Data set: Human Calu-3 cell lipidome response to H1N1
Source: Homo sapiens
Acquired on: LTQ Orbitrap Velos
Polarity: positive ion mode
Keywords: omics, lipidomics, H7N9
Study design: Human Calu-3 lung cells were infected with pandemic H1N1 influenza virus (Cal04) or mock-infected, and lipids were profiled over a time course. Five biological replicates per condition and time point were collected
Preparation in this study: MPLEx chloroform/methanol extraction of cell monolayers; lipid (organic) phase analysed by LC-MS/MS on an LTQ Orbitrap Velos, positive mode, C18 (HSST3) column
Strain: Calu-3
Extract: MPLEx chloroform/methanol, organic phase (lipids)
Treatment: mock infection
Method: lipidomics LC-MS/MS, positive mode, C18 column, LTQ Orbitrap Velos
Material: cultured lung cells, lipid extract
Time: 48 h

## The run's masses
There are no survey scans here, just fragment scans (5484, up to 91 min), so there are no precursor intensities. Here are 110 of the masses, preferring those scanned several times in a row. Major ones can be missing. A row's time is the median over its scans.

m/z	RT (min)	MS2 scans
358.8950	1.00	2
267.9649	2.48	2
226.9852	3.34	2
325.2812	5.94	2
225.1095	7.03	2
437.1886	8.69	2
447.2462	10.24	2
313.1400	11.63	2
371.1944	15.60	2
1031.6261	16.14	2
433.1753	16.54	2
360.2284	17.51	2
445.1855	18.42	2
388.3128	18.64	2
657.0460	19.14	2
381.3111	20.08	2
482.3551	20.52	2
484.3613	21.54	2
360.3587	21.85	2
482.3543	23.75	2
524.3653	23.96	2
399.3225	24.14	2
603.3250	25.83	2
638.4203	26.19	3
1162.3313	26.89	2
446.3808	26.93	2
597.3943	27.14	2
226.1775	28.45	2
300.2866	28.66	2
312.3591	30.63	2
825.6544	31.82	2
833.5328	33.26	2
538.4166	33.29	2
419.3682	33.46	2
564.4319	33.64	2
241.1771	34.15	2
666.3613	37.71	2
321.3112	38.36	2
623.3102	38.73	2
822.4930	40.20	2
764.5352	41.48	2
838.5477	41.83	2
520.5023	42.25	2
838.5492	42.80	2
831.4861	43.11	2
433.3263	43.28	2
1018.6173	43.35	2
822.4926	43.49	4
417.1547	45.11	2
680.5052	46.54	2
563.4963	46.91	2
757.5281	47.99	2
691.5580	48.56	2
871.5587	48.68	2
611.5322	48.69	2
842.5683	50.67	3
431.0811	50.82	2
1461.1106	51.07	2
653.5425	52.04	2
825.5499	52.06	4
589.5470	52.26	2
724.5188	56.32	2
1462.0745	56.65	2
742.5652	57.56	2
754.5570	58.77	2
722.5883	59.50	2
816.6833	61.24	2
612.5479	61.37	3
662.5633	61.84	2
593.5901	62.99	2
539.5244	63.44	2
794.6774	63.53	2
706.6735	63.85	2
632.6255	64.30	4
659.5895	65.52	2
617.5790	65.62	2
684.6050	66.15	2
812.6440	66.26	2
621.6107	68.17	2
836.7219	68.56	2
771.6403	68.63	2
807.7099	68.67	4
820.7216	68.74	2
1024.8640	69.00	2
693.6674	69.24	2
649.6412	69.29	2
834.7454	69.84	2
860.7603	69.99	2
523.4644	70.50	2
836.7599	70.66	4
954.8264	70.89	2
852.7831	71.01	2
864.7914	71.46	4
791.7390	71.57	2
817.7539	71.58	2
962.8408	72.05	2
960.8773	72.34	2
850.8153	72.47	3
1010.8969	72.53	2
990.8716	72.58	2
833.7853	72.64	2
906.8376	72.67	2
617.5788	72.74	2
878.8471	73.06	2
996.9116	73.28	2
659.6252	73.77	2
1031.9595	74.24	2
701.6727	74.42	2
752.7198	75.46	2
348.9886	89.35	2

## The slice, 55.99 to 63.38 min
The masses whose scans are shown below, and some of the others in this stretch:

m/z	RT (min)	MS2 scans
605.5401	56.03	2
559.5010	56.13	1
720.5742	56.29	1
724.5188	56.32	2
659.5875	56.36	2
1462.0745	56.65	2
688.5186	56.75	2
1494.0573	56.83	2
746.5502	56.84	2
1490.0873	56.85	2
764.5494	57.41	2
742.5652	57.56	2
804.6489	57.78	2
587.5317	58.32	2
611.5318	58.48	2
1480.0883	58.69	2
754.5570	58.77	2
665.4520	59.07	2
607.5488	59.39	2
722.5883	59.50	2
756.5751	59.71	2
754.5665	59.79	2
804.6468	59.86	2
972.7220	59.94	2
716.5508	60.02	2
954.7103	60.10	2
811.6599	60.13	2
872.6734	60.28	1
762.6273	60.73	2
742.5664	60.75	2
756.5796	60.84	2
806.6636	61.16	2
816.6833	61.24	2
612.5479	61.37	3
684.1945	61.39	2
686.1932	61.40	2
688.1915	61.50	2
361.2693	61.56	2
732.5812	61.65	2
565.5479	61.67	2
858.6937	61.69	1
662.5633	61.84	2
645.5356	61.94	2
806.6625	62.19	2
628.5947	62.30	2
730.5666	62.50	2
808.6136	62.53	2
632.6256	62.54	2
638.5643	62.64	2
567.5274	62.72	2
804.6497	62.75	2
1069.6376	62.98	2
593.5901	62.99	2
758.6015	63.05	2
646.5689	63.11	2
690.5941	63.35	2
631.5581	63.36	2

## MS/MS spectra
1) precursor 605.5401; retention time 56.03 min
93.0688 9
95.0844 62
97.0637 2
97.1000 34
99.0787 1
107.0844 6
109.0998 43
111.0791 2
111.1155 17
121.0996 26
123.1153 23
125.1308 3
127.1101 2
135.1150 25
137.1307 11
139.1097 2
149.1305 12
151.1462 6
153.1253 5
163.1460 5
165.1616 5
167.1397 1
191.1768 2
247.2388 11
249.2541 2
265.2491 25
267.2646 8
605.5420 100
Best ion formula, uncertain: C39H71O4+. What was isolated is the M+2 isotope of that ion.

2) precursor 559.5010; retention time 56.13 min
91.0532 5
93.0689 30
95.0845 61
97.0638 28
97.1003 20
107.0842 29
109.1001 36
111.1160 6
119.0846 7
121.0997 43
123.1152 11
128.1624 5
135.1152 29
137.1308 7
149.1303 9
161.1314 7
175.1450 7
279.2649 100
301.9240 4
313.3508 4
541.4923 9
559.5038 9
Small ions: 119.0846 C9H11+, 111.1160 C8H15+, 97.1003 C7H13+.

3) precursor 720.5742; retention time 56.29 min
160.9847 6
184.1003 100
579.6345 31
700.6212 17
Tentatively the lipid PC O-32:1 (C40H80NO7P, [M+H]+). What was isolated is the M+2 isotope of that ion.

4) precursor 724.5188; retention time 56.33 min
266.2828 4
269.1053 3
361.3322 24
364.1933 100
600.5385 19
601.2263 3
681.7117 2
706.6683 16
Candidate ion formulas, none certain: C41H76NO5P2+ 0.13.

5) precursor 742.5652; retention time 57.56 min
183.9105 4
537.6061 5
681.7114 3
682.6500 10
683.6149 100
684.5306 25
Best ion formula, uncertain: C40H80NNaO7P+. What was isolated is the M+2 isotope of that ion.

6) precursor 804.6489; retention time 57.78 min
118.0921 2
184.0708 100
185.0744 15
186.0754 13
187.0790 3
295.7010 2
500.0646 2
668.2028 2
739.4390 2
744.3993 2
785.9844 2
Ion formula C45H91NO8P+; adduct and structure open.

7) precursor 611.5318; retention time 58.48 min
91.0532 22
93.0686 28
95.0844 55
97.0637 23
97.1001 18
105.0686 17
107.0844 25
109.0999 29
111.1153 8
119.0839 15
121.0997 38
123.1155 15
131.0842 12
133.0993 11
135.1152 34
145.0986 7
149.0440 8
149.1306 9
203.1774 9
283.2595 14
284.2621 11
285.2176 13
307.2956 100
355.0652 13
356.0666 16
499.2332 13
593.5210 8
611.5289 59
No confident match or formula.

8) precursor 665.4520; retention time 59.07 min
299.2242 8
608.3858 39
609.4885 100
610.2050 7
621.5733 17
Best ion formula, uncertain: C42H64O4P+. What was isolated is the M+2 isotope of that ion.

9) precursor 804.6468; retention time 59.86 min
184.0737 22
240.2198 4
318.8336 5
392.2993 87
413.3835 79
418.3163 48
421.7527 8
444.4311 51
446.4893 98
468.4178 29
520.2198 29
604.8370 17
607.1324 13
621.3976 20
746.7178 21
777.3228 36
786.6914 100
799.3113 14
Best ion formula, uncertain: C45H91NO8P+.

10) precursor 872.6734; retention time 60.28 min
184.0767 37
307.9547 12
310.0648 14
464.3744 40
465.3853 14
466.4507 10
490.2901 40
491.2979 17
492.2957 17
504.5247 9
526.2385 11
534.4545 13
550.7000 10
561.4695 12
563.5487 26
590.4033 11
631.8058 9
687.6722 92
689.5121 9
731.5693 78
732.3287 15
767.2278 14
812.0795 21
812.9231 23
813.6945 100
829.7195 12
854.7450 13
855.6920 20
Best ion formula, uncertain: C49H95NO9P+.

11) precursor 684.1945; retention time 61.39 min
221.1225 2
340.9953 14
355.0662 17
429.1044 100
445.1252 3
Reads as siloxane background ion. This scan alone may not settle the call.

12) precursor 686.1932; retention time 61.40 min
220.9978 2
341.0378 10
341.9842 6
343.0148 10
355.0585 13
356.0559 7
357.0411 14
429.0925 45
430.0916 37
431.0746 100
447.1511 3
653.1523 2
Best ion formula, uncertain: C29H36NO18+. This scan alone may not settle the call.
Peak formulas, by exact mass:
  430.0916 C21H18O10+•
  429.0925 C17H19NO12+•
  343.0148 C9H11O14+

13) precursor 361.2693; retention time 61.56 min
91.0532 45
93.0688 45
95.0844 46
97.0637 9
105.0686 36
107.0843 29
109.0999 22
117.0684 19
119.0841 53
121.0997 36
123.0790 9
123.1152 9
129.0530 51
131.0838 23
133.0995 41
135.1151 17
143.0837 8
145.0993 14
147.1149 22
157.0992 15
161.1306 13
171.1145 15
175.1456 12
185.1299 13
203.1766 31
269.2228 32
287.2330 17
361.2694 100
Best ion formula, uncertain: C21H38NaO3+. This ion alone may not settle the call.
Peak formulas, by exact mass:
  361.2694 precursor
  287.2330 C18H32NaO+
  129.0530 C4H10NaO3+
  123.0790 C6H12NaO+

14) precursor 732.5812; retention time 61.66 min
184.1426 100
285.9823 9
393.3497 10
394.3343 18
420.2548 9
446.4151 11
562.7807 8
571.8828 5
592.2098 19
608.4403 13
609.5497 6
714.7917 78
Best ion formula, uncertain: C41H81NO7P+. What was isolated is the M+2 isotope of that ion.

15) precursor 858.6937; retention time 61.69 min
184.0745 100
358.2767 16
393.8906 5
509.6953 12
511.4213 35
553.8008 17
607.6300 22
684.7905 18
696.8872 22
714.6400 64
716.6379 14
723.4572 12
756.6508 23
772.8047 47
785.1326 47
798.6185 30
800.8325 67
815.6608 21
Fragments are those of a phosphatidylcholine. Mass fits PC 41:1, C49H96NO8P, as [M+H]+.
Peak formulas, by exact mass:
  756.6508 C48H86NO5+
  714.6400 C46H84NO4+

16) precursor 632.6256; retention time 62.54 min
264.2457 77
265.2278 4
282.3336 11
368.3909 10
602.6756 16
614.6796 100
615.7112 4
Best ion formula, uncertain: C42H80NO2+. What was isolated is the M+2 isotope of that ion.

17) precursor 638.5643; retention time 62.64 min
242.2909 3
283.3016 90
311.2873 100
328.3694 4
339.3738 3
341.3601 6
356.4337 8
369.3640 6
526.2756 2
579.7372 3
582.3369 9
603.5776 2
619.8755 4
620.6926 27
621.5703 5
Best ion formula, uncertain: C39H77NO3P+.

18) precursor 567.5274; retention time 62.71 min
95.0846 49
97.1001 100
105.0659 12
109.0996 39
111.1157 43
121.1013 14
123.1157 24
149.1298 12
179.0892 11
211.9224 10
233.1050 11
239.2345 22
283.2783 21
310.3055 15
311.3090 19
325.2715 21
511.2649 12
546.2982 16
Small ions: 121.1013 C9H13+, 105.0659 C3H9N2O2+.

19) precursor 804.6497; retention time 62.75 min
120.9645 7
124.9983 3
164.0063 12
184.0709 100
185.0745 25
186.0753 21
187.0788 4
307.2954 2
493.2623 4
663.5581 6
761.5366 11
Ion formula C45H91NO8P+; adduct and structure open.

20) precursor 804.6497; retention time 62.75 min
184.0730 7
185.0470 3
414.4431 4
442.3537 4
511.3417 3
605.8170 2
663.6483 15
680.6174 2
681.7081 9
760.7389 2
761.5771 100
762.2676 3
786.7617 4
Ion formula C45H91NO8P+; adduct and structure open. This scan alone may not settle the call. Much of the strong signal is not assigned to this ion.

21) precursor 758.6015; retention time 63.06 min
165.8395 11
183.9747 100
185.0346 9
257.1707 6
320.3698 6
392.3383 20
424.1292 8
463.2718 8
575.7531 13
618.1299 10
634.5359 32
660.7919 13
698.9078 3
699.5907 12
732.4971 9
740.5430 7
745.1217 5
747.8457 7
Best ion formula, uncertain: C43H85NO7P+. This scan alone may not settle the call.

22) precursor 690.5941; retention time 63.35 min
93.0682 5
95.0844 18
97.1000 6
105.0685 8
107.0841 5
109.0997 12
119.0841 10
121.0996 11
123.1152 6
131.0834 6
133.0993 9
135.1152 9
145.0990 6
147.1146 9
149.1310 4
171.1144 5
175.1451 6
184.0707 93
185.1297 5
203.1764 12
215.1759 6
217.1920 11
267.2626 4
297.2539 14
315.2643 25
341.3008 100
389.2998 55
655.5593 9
Reads as inorganic or metal-containing ion. This scan alone may not settle the call.

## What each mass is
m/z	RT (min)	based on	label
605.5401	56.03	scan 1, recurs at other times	perhaps an isotope peak of C39H71O4+ (perhaps background, or a peak's tail)
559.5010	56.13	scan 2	unlabelled
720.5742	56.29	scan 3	perhaps an isotope peak of C40H81NO7P+
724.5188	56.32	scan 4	unlabelled
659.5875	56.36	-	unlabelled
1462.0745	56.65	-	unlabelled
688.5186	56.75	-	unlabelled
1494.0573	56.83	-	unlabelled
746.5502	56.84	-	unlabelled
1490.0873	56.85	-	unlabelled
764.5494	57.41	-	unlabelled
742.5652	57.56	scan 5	perhaps an isotope peak of C40H80NNaO7P+
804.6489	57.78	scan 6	probably C45H91NO8P+
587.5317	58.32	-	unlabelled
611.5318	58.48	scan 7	unlabelled
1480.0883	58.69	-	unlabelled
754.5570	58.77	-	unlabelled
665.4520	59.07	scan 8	perhaps an isotope peak of C42H64O4P+
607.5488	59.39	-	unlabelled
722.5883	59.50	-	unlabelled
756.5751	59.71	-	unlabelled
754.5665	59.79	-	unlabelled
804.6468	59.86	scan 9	tentatively C45H91NO8P+
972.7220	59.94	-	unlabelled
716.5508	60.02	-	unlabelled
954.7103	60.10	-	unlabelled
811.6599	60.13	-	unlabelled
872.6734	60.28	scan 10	tentatively C49H95NO9P+
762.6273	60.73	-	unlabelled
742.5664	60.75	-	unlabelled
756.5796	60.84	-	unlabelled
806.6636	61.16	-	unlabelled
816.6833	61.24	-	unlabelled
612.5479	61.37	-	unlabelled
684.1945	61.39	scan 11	probably a siloxane background ion
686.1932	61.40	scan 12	tentatively C29H36NO18+
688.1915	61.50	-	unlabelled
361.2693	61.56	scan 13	tentatively C21H38NaO3+
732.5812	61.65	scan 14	perhaps an isotope peak of C41H81NO7P+
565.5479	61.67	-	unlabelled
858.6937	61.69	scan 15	PC 41:1, C49H96NO8P [M+H]+
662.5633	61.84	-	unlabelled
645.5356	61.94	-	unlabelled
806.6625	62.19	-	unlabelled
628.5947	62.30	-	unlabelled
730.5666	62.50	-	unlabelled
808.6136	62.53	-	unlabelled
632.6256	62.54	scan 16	perhaps an isotope peak of C42H80NO2+
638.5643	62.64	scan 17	tentatively C39H77NO3P+
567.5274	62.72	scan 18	unlabelled
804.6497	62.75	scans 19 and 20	probably C45H91NO8P+
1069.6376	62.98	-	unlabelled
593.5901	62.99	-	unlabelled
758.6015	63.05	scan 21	tentatively C43H85NO7P+
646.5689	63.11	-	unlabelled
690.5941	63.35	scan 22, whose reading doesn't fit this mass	unlabelled
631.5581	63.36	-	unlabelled